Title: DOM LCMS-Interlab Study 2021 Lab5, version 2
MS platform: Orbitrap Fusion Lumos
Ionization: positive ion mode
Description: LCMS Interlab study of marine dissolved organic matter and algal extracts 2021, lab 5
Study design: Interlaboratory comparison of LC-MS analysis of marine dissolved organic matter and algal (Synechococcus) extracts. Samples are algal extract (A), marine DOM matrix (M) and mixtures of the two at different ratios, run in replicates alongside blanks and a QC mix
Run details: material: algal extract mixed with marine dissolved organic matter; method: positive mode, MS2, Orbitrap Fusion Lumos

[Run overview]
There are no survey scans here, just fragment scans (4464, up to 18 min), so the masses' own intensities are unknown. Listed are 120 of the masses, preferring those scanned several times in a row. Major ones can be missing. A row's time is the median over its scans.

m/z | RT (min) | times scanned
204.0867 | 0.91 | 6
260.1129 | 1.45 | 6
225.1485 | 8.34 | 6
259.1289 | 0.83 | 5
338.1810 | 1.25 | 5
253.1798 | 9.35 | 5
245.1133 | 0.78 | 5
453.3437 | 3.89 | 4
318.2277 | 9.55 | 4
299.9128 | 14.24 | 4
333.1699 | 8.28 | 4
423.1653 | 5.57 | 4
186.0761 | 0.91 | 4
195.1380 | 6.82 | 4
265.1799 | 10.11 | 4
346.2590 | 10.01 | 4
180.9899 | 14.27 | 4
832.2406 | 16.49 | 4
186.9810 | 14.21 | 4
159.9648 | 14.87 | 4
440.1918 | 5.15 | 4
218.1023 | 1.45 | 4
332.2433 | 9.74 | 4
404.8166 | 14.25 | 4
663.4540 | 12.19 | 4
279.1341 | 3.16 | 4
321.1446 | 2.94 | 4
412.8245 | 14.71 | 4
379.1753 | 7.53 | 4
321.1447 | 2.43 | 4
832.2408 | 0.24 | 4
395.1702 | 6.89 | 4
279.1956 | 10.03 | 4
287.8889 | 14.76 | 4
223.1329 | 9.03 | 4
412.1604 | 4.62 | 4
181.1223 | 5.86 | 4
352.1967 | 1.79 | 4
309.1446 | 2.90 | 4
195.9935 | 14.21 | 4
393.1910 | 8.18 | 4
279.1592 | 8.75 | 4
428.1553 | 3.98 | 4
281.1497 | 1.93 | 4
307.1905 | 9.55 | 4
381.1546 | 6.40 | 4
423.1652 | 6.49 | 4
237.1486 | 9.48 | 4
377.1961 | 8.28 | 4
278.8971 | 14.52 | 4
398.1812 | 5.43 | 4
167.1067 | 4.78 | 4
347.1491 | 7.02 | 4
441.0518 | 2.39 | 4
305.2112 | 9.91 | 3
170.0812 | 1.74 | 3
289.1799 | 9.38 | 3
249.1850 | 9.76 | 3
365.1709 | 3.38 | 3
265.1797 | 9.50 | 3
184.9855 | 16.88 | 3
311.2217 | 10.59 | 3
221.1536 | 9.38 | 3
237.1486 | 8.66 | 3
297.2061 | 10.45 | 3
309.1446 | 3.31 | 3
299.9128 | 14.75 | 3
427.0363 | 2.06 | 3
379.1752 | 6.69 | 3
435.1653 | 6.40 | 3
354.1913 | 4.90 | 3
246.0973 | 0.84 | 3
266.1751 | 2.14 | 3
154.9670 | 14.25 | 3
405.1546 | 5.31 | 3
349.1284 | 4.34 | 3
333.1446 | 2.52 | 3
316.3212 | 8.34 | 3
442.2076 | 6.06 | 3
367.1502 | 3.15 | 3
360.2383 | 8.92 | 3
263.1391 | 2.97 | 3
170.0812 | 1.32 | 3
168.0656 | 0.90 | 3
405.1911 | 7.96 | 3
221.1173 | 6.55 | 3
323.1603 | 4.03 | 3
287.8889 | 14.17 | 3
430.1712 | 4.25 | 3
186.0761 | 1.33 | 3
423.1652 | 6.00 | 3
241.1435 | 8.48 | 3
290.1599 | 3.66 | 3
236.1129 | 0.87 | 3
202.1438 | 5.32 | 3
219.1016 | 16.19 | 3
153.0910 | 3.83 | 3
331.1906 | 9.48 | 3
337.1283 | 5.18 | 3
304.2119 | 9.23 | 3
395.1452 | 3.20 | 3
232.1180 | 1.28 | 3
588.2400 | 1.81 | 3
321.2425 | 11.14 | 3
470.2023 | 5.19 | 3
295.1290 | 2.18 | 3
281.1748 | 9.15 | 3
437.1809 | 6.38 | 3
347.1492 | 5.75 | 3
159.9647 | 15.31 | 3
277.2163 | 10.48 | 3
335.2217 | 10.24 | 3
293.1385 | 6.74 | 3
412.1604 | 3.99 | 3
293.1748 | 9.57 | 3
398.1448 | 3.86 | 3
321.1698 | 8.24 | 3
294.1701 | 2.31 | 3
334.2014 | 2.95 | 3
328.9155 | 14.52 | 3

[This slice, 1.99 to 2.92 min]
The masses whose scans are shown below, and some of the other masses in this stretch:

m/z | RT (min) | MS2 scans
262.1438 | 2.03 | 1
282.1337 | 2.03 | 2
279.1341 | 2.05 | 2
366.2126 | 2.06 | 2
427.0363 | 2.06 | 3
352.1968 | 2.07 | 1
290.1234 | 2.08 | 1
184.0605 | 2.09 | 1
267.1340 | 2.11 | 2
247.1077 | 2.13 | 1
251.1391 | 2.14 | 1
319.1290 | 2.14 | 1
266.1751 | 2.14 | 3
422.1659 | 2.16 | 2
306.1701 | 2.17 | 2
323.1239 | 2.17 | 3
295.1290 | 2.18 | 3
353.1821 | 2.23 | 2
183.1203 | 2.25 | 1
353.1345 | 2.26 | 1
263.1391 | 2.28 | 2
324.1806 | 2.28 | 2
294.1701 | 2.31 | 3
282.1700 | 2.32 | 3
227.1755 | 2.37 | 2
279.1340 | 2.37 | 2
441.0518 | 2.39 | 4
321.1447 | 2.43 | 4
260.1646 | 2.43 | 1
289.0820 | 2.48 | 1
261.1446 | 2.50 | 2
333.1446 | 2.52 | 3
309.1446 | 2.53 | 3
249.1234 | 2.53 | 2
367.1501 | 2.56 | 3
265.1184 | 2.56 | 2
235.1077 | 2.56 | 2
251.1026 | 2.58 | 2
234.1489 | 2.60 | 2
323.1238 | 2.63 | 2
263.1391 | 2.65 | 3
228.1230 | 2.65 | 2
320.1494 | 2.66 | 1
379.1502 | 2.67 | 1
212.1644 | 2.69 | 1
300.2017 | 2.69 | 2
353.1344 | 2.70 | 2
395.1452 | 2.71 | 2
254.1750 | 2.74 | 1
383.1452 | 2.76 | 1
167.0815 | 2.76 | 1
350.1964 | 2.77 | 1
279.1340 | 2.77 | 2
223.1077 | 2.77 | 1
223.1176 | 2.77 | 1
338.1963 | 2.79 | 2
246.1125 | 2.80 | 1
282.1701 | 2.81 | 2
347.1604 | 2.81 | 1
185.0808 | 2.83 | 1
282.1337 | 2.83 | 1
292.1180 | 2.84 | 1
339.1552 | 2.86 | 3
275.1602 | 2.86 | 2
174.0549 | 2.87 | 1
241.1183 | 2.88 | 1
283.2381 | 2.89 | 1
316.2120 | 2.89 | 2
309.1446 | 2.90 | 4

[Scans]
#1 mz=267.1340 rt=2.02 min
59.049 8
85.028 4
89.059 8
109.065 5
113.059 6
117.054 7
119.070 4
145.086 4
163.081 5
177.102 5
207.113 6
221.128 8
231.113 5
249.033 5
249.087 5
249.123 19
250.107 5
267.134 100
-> Likely formula C13H18N2O4 ([M+H]+, ion C13H19N2O4+).
Peaks:
- m/z 59.049 C3H7O+
- m/z 85.028 C4H5O2+
- m/z 89.059 C4H9O2+
- m/z 109.065 C7H9O+
- m/z 113.059 C6H9O2+
- m/z 117.054 C5H9O3+
- m/z 119.070 C5H11O3+
- m/z 145.086 C7H13O3+
- m/z 177.102 C10H13N2O+ (C3H6O3 lost)
- m/z 207.113 C11H15N2O2+ (C2H4O2 lost)
- m/z 221.128 C12H17N2O2+ (CH2O2 lost)
- m/z 231.113 C13H15N2O2+ (2 H2O lost)
- m/z 249.123 C13H17N2O3+ (H2O lost)
- m/z 250.107 C13H16NO4+ (NH3 lost)
- m/z 267.134 precursor
Candidates for C13H18N2O4 [M+H]+, with the chance of each:
- Jenamidine C, CCC=C(CO)C1=CC(=O)N2CCCC(=O)C2(O)N1, p=6%
- jenamidine B, CC(=CC(C)O)C1=CC(=O)N2CCCC(=O)C2(O)N1, p=6%
- COc1cc(OC)nc(C2CCCCC2C(=O)O)n1, p=6%
- other, p=82%

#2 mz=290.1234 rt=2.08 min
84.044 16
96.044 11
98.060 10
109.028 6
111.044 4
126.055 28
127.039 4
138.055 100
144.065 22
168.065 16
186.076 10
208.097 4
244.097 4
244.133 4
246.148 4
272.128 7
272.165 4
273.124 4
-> Likely formula C12H19NO7 ([M+H]+, ion C12H20NO7+).
Peaks:
- m/z 84.044 C4H6NO+
- m/z 96.044 C5H6NO+
- m/z 98.060 C5H8NO+
- m/z 109.028 C6H5O2+
- m/z 111.044 C6H7O2+
- m/z 126.055 C6H8NO2+
- m/z 127.039 C6H7O3+
- m/z 138.055 C7H8NO2+
- m/z 144.065 C6H10NO3+
- m/z 168.065 C8H10NO3+
- m/z 186.076 C8H12NO4+
- m/z 208.097 C11H14NO3+
Candidates for C12H19NO7 [M+H]+, with the chance of each:
- CC(=O)N(C(=O)C1CC1)C1C(O)OC(CO)C(O)C1O (in silico), p=11%
- C=C(C)C(=O)N(C(C)=O)C1C(O)OC(CO)C(O)C1O (in silico), p=3%
- other, p=86%

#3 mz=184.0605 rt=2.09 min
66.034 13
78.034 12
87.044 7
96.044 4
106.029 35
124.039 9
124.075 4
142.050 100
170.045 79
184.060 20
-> Composition C8H10NO4+; not identified further. Class: Pyridines and derivatives.
Peaks:
- m/z 66.034 C4H4N+
- m/z 78.034 C5H4N+
- m/z 87.044 C4H7O2+ (C4H3NO2 lost)
- m/z 96.044 C5H6NO+ (C3H4O3 lost)
- m/z 106.029 C6H4NO+ (C2H6O3 lost)
- m/z 124.039 C6H6NO2+ (C2H4O2 lost)
- m/z 142.050 C6H8NO3+ (C2H2O lost)
- m/z 170.045 C7H8NO4+ (CH2 lost)
- m/z 184.060 precursor

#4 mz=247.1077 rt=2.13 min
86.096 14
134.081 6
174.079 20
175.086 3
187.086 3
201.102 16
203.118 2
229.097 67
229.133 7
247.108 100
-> Composition C13H15N2O3+; not identified further.
Peaks:
- m/z 174.079 C10H10N2O+•
- m/z 175.086 C10H11N2O+ (C3H4O2 lost)
- m/z 187.086 C11H11N2O+ (C2H4O2 lost)
- m/z 201.102 C12H13N2O+ (CH2O2 lost)
- m/z 229.097 C13H13N2O2+ (H2O lost)
- m/z 247.108 precursor

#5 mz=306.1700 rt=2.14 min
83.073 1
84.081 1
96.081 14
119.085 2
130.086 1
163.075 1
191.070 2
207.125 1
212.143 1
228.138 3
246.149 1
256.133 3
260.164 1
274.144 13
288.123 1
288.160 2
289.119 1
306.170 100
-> Likely formula C17H23NO4 ([M+H]+, ion C17H24NO4+).
Peaks:
- m/z 84.081 C5H10N+
- m/z 96.081 C6H10N+
- m/z 119.085 C9H11+
- m/z 130.086 C6H12NO2+
- m/z 163.075 C10H11O2+
- m/z 191.070 C11H11O3+
- m/z 212.143 C15H18N+ (C2H6O4 lost)
- m/z 228.138 C15H18NO+ (C2H6O3 lost)
- m/z 246.149 C15H20NO2+ (C2H4O2 lost)
- m/z 256.133 C16H18NO2+
- m/z 260.164 C16H22NO2+ (CH2O2 lost)
- m/z 274.144 C16H20NO3+ (CH4O lost)
- m/z 288.160 C17H22NO3+ (H2O lost)
- m/z 306.170 precursor
Candidates for C17H23NO4 [M+H]+, with the chance of each:
- COC1CC=C2CCN3CCCC4(O)COC(=O)C=C4C23C1, p=19%
- other, p=81%

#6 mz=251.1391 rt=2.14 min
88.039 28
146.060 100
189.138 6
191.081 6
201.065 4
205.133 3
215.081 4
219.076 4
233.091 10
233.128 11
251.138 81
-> Likely formula C13H18N2O3 ([M+H]+, ion C13H19N2O3+).
Peaks:
- m/z 88.039 C3H6NO2+
- m/z 146.060 C9H8NO+
- m/z 189.138 C12H17N2+ (CH2O3 lost)
- m/z 191.081 C10H11N2O2+ (C3H8O lost)
- m/z 233.128 C13H17N2O2+ (H2O lost)
- m/z 251.138 precursor

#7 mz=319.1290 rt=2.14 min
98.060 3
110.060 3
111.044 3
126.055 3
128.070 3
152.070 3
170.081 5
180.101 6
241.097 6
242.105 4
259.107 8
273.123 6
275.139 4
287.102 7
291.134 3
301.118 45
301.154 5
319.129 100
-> Composition C16H19N2O5+; not identified further.
Peaks:
- m/z 98.060 C5H8NO+
- m/z 110.060 C6H8NO+
- m/z 111.044 C6H7O2+
- m/z 126.055 C6H8NO2+
- m/z 128.070 C6H10NO2+
- m/z 152.070 C8H10NO2+
- m/z 170.081 C8H12NO3+
- m/z 180.101 C10H14NO2+
- m/z 241.097 C14H13N2O2+ (C2H6O3 lost)
- m/z 259.107 C14H15N2O3+ (C2H4O2 lost)
- m/z 273.123 C15H17N2O3+ (CH2O2 lost)
- m/z 275.139 C15H19N2O3+ (CO2 lost)
- m/z 287.102 C15H15N2O4+ (CH4O lost)
- m/z 291.134 C15H19N2O4+ (CO lost)
- m/z 301.118 C16H17N2O4+ (H2O lost)
- m/z 319.129 precursor

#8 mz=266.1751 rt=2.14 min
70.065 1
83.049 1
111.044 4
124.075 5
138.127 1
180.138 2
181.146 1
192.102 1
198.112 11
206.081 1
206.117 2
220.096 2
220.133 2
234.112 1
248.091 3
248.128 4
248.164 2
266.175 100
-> Ion formula probably C15H24NO3+.
Peaks:
- m/z 70.065 C4H8N+
- m/z 83.049 C5H7O+
- m/z 111.044 C6H7O2+
- m/z 124.075 C7H10NO+
- m/z 138.127 C9H16N+
- m/z 180.138 C11H18NO+ (C4H6O2 lost)
- m/z 192.102 C11H14NO2+ (C4H10O lost)
- m/z 198.112 C10H16NO3+ (C5H8 lost)
- m/z 206.117 C12H16NO2+ (C3H8O lost)
- m/z 220.133 C13H18NO2+ (C2H6O lost)
- m/z 248.164 C15H22NO2+ (H2O lost)
- m/z 266.175 precursor

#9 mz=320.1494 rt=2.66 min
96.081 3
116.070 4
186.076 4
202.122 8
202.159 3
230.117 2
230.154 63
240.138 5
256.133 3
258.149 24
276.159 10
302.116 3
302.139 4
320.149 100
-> Likely formula C17H21NO5 ([M+H]+, ion C17H22NO5+).
Peaks:
- m/z 96.081 C6H10N+
- m/z 116.070 C5H10NO2+
- m/z 186.076 C8H12NO4+
- m/z 202.122 C13H16NO+
- m/z 202.159 C14H20N+
- m/z 230.154 C15H20NO+ (C2H2O4 lost)
- m/z 240.138 C16H18NO+ (CH4O4 lost)
- m/z 256.133 C16H18NO2+ (CH2O2 + H2O lost)
- m/z 258.149 C16H20NO2+ (CH2O3 lost)
- m/z 276.159 C16H22NO3+ (CO2 lost)
- m/z 320.149 precursor

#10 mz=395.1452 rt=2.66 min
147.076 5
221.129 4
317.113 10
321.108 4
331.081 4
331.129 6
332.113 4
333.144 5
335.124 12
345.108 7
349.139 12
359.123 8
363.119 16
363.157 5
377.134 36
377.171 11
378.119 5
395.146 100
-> Ion formula probably C18H23N2O8+.
Peaks:
- m/z 147.076 C5H11N2O3+
- m/z 221.129 C12H17N2O2+
- m/z 317.113 C16H17N2O5+ (C2H6O3 lost)
- m/z 321.108 C15H17N2O6+ (C3H6O2 lost)
- m/z 331.081 C17H15O7+
- m/z 331.129 C17H19N2O5+ (CH2O2 + H2O lost)
- m/z 332.113 C17H18NO6+ (CH5NO2 lost)
- m/z 333.144 C17H21N2O5+ (CH2O3 lost)
- m/z 335.124 C16H19N2O6+ (C2H4O2 lost)
- m/z 345.108 C17H17N2O6+
- m/z 349.139 C17H21N2O6+ (CH2O2 lost)
- m/z 359.123 C18H19N2O6+ (2 H2O lost)
- m/z 363.119 C17H19N2O7+ (CH4O lost)
- m/z 377.134 C18H21N2O7+ (H2O lost)
- m/z 395.146 precursor

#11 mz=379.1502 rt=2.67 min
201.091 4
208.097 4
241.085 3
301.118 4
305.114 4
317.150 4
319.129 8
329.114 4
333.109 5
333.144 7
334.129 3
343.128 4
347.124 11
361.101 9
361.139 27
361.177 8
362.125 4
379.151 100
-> Composition C18H23N2O7+; not identified further.
Peaks:
- m/z 201.091 C13H13O2+
- m/z 208.097 C11H14NO3+
- m/z 241.085 C15H13O3+
- m/z 301.118 C16H17N2O4+ (C2H6O3 lost)
- m/z 305.114 C15H17N2O5+ (C3H6O2 lost)
- m/z 317.150 C17H21N2O4+ (CH2O3 lost)
- m/z 319.129 C16H19N2O5+ (C2H4O2 lost)
- m/z 333.144 C17H21N2O5+ (CH2O2 lost)
- m/z 334.129 C17H20NO6+ (CH3NO lost)
- m/z 343.128 C18H19N2O5+ (2 H2O lost)
- m/z 347.124 C17H19N2O6+ (CH4O lost)
- m/z 361.139 C18H21N2O6+ (H2O lost)
- m/z 379.151 precursor

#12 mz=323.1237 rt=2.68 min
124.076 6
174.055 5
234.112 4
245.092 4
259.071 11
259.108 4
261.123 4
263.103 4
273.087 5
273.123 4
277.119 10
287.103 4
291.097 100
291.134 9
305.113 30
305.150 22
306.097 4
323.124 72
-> Ion formula probably C15H19N2O6+.
Peaks:
- m/z 124.076 C7H10NO+
- m/z 174.055 C10H8NO2+
- m/z 234.112 C13H16NO3+ (C2H3NO3 lost)
- m/z 259.071 C13H11N2O4+
- m/z 259.108 C14H15N2O3+ (CH2O2 + H2O lost)
- m/z 263.103 C13H15N2O4+ (C2H4O2 lost)
- m/z 273.087 C14H13N2O4+
- m/z 277.119 C14H17N2O4+ (CH2O2 lost)
- m/z 287.103 C15H15N2O4+ (2 H2O lost)
- m/z 291.097 C14H15N2O5+ (CH4O lost)
- m/z 305.113 C15H17N2O5+ (H2O lost)
- m/z 306.097 C15H16NO6+ (NH3 lost)
- m/z 323.124 precursor

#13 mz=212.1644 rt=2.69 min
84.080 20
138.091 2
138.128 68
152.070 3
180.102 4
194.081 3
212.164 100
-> Composition C12H22NO2+; not identified further.
Peaks:
- m/z 84.080 C5H10N+
- m/z 138.128 C9H16N+ (C3H6O2 lost)
- m/z 212.164 precursor

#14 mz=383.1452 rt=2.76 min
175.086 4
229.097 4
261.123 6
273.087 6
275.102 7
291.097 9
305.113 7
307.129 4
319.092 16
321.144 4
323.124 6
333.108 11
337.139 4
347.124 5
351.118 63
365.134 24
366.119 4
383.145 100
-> Likely formula C17H22N2O8 ([M+H]+, ion C17H23N2O8+).
Peaks:
- m/z 175.086 C10H11N2O+
- m/z 229.097 C13H13N2O2+
- m/z 261.123 C14H17N2O3+
- m/z 273.087 C14H13N2O4+
- m/z 275.102 C14H15N2O4+
- m/z 291.097 C14H15N2O5+ (C3H8O3 lost)
- m/z 305.113 C15H17N2O5+ (C2H6O3 lost)
- m/z 307.129 C15H19N2O5+ (C2H4O3 lost)
- m/z 319.092 C15H15N2O6+
- m/z 321.144 C16H21N2O5+ (CH2O3 lost)
- m/z 323.124 C15H19N2O6+ (C2H4O2 lost)
- m/z 333.108 C16H17N2O6+
- m/z 337.139 C16H21N2O6+ (CH2O2 lost)
- m/z 347.124 C17H19N2O6+ (2 H2O lost)
- m/z 351.118 C16H19N2O7+ (CH4O lost)
- m/z 365.134 C17H21N2O7+ (H2O lost)
- m/z 366.119 C17H20NO8+ (NH3 lost)
- m/z 383.145 precursor

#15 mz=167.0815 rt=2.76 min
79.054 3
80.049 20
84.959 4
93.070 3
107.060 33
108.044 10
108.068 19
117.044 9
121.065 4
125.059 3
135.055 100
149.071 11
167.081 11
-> Likely formula C8H10N2O2 ([M+H]+, ion C8H11N2O2+).
Peaks:
- m/z 80.049 C5H6N+ (C3H5NO2 lost)
- m/z 107.060 C6H7N2+ (C2H4O2 lost)
- m/z 108.044 C6H6NO+ (C2H5NO lost)
- m/z 108.068 C6H8N2+•
- m/z 117.044 C7H5N2+
- m/z 135.055 C7H7N2O+ (CH4O lost)
- m/z 149.071 C8H9N2O+ (H2O lost)
- m/z 167.081 precursor

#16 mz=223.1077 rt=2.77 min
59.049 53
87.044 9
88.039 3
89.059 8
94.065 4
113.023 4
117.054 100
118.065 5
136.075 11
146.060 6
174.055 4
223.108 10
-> Likely formula C11H14N2O3 ([M+H]+, ion C11H15N2O3+).
Peaks:
- m/z 59.049 C3H7O+
- m/z 87.044 C4H7O2+
- m/z 94.065 C6H8N+
- m/z 113.023 C5H5O3+
- m/z 117.054 C5H9O3+
- m/z 118.065 C8H8N+
- m/z 136.075 C8H10NO+ (C3H5NO2 lost)
- m/z 146.060 C9H8NO+ (C2H7NO2 lost)
- m/z 223.108 precursor

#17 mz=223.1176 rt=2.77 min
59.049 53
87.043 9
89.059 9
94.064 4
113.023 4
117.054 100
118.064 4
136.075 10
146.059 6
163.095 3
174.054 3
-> Likely formula C9H18O6 ([M+H]+, ion C9H19O6+).
Peaks:
- m/z 59.049 C3H7O+
- m/z 87.043 C4H7O2+
- m/z 89.059 C4H9O2+
- m/z 117.054 C5H9O3+

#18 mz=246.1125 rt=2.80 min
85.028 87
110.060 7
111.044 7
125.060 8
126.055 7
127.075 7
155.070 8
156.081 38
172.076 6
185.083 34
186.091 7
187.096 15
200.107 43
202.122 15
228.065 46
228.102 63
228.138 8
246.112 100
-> Composition C14H16NO3+; not identified further.
Peaks:
- m/z 85.028 C4H5O2+
- m/z 110.060 C6H8NO+
- m/z 111.044 C6H7O2+
- m/z 125.060 C7H9O2+
- m/z 126.055 C6H8NO2+
- m/z 127.075 C7H11O2+
- m/z 155.070 C8H11O3+ (C6H5N lost)
- m/z 156.081 C11H10N+ (C3H6O3 lost)
- m/z 172.076 C11H10NO+ (C3H6O2 lost)
- m/z 185.083 C12H11NO+•
- m/z 186.091 C12H12NO+ (C2H4O2 lost)
- m/z 200.107 C13H14NO+ (CH2O2 lost)
- m/z 202.122 C13H16NO+ (CO2 lost)
- m/z 228.102 C14H14NO2+ (H2O lost)
- m/z 246.112 precursor

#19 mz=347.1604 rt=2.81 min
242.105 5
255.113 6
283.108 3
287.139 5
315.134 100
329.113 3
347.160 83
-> Composition C18H23N2O5+; not identified further.
Peaks:
- m/z 255.113 C15H15N2O2+ (C3H8O3 lost)
- m/z 287.139 C16H19N2O3+ (C2H4O2 lost)
- m/z 315.134 C17H19N2O4+ (CH4O lost)
- m/z 347.160 precursor

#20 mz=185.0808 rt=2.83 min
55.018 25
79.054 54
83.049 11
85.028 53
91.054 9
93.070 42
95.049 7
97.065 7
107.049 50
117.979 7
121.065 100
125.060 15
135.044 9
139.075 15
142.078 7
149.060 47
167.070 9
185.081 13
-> Composition C9H13O4+; not identified further.
Peaks:
- m/z 55.018 C3H3O+
- m/z 79.054 C6H7+
- m/z 83.049 C5H7O+
- m/z 85.028 C4H5O2+
- m/z 91.054 C7H7+ (C2H6O4 lost)
- m/z 93.070 C7H9+ (C2H4O4 lost)
- m/z 95.049 C6H7O+ (C3H6O3 lost)
- m/z 97.065 C6H9O+ (C3H4O3 lost)
- m/z 107.049 C7H7O+ (C2H6O3 lost)
- m/z 121.065 C8H9O+ (CH2O2 + H2O lost)
- m/z 125.060 C7H9O2+ (C2H4O2 lost)
- m/z 135.044 C8H7O2+
- m/z 139.075 C8H11O2+ (CH2O2 lost)
- m/z 149.060 C9H9O2+ (2 H2O lost)
- m/z 167.070 C9H11O3+ (H2O lost)
- m/z 185.081 precursor

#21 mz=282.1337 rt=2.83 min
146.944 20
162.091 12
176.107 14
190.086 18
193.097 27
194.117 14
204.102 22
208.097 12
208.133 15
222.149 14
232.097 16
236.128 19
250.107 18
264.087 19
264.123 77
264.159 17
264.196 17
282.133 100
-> Likely formula C14H19NO5 ([M+H]+, ion C14H20NO5+).
Peaks:
- m/z 162.091 C10H12NO+
- m/z 176.107 C11H14NO+
- m/z 190.086 C11H12NO2+ (C3H8O3 lost)
- m/z 194.117 C11H16NO2+ (C3H4O3 lost)
- m/z 204.102 C12H14NO2+ (C2H6O3 lost)
- m/z 208.097 C11H14NO3+ (C3H6O2 lost)
- m/z 208.133 C12H18NO2+ (C2H2O3 lost)
- m/z 232.097 C13H14NO3+
- m/z 236.128 C13H18NO3+ (CH2O2 lost)
- m/z 250.107 C13H16NO4+ (CH4O lost)
- m/z 264.123 C14H18NO4+ (H2O lost)
- m/z 282.133 precursor

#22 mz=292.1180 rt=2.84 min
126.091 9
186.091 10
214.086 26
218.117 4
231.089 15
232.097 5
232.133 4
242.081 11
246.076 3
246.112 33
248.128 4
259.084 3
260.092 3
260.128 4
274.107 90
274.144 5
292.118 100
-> Composition C15H18NO5+; not identified further.
Peaks:
- m/z 126.091 C7H12NO+
- m/z 186.091 C12H12NO+
- m/z 214.086 C13H12NO2+ (C2H6O3 lost)
- m/z 218.117 C13H16NO2+ (C2H2O3 lost)
- m/z 231.089 C13H13NO3+•
- m/z 232.097 C13H14NO3+ (C2H4O2 lost)
- m/z 242.081 C14H12NO3+
- m/z 246.112 C14H16NO3+ (CH2O2 lost)
- m/z 248.128 C14H18NO3+ (CO2 lost)
- m/z 274.107 C15H16NO4+ (H2O lost)
- m/z 292.118 precursor

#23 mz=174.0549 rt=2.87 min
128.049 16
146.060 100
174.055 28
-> Likely formula C10H7NO2 ([M+H]+, ion C10H8NO2+).
Peaks:
- m/z 128.049 C9H6N+ (CH2O2 lost)
- m/z 146.060 C9H8NO+ (CO lost)
- m/z 174.055 precursor
Candidates for C10H7NO2 [M+H]+, with the chance of each:
- 2-quinolinecarboxylic acid, O=C(O)c1ccc2ccccc2n1, p=26%
- N-Phenylmaleimide, O=C1C=CC(=O)N1c1ccccc1, p=8%
- other, p=66%

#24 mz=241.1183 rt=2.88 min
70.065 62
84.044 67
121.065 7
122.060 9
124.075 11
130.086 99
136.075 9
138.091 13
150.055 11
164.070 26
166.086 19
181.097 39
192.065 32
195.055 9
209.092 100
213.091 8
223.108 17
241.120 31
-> Composition C11H17N2O4+; not identified further. Class: Carboxylic acids and derivatives.
Peaks:
- m/z 70.065 C4H8N+
- m/z 84.044 C4H6NO+
- m/z 121.065 C8H9O+
- m/z 122.060 C7H8NO+
- m/z 124.075 C7H10NO+
- m/z 130.086 C6H12NO2+
- m/z 136.075 C8H10NO+
- m/z 138.091 C8H12NO+
- m/z 150.055 C8H8NO2+ (C3H9NO2 lost)
- m/z 164.070 C9H10NO2+ (C2H7NO2 lost)
- m/z 166.086 C9H12NO2+ (C2H5NO2 lost)
- m/z 181.097 C9H13N2O2+ (C2H4O2 lost)
- m/z 192.065 C10H10NO3+
- m/z 209.092 C10H13N2O3+ (CH4O lost)
- m/z 223.108 C11H15N2O3+ (H2O lost)
- m/z 241.120 precursor

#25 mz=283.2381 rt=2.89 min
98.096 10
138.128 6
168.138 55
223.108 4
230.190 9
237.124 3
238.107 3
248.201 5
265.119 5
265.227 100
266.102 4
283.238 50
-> Composition C16H31N2O2+; not identified further.
Peaks:
- m/z 98.096 C6H12N+
- m/z 138.128 C9H16N+
- m/z 168.138 C10H18NO+
- m/z 230.190 C16H24N+ (2 H2O + NH3 lost)
- m/z 248.201 C16H26NO+ (H2O + NH3 lost)
- m/z 265.227 C16H29N2O+ (H2O lost)
- m/z 283.238 precursor

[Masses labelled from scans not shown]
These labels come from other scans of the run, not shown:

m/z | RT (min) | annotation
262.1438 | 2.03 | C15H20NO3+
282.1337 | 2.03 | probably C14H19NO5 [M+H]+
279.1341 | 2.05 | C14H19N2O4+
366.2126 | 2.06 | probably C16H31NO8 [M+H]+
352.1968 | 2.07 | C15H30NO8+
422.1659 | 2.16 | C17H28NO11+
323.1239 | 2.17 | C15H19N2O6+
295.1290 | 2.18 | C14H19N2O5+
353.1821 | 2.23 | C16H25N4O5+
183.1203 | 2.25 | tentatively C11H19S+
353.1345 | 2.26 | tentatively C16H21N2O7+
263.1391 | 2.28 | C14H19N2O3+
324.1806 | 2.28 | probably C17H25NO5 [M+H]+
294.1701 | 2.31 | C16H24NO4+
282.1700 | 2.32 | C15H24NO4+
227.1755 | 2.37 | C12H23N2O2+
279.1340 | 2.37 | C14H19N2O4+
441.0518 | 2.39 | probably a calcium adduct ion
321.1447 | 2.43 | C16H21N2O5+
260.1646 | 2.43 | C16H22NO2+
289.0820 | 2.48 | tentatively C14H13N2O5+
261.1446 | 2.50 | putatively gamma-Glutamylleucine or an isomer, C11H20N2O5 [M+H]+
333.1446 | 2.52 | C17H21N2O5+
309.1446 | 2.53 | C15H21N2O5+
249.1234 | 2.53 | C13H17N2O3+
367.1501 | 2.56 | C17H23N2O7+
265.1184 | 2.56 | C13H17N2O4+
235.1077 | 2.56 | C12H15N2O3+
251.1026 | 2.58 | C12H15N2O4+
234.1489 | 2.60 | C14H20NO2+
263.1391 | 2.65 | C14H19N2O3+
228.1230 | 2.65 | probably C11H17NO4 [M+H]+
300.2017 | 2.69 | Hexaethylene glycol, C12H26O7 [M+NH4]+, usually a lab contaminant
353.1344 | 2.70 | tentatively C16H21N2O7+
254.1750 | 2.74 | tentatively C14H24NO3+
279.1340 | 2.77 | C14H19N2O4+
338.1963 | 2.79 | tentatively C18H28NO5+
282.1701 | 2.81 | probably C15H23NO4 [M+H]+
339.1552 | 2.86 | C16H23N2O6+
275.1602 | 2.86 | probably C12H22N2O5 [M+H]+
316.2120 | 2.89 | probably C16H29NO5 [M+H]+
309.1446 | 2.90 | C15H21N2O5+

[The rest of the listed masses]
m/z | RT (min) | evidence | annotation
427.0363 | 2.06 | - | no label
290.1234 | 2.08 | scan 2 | probably C12H19NO7 [M+H]+
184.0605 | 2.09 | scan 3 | C8H10NO4+
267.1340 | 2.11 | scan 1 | probably C13H18N2O4 [M+H]+
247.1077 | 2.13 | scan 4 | C13H15N2O3+
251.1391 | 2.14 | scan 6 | probably C13H18N2O3 [M+H]+
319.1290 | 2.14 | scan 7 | C16H19N2O5+
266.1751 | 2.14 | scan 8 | tentatively C15H24NO3+
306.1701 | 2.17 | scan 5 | probably C17H23NO4 [M+H]+
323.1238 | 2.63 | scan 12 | tentatively C15H19N2O6+
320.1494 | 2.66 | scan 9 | probably C17H21NO5 [M+H]+
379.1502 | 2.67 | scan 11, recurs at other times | C18H23N2O7+ (perhaps background, or a peak's tail)
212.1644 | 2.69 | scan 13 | C12H22NO2+
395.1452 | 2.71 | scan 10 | tentatively C18H23N2O8+
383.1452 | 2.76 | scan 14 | probably C17H22N2O8 [M+H]+
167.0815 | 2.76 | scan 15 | probably C8H10N2O2 [M+H]+
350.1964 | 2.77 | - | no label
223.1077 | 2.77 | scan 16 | probably C11H14N2O3 [M+H]+
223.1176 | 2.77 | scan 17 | probably C9H18O6 [M+H]+
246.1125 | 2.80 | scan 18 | C14H16NO3+
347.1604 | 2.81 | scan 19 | C18H23N2O5+
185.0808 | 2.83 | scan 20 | C9H13O4+
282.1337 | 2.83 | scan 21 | probably C14H19NO5 [M+H]+
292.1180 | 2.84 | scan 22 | C15H18NO5+
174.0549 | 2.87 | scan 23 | probably C10H7NO2 [M+H]+
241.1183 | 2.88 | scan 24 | C11H17N2O4+
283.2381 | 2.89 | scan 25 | C16H31N2O2+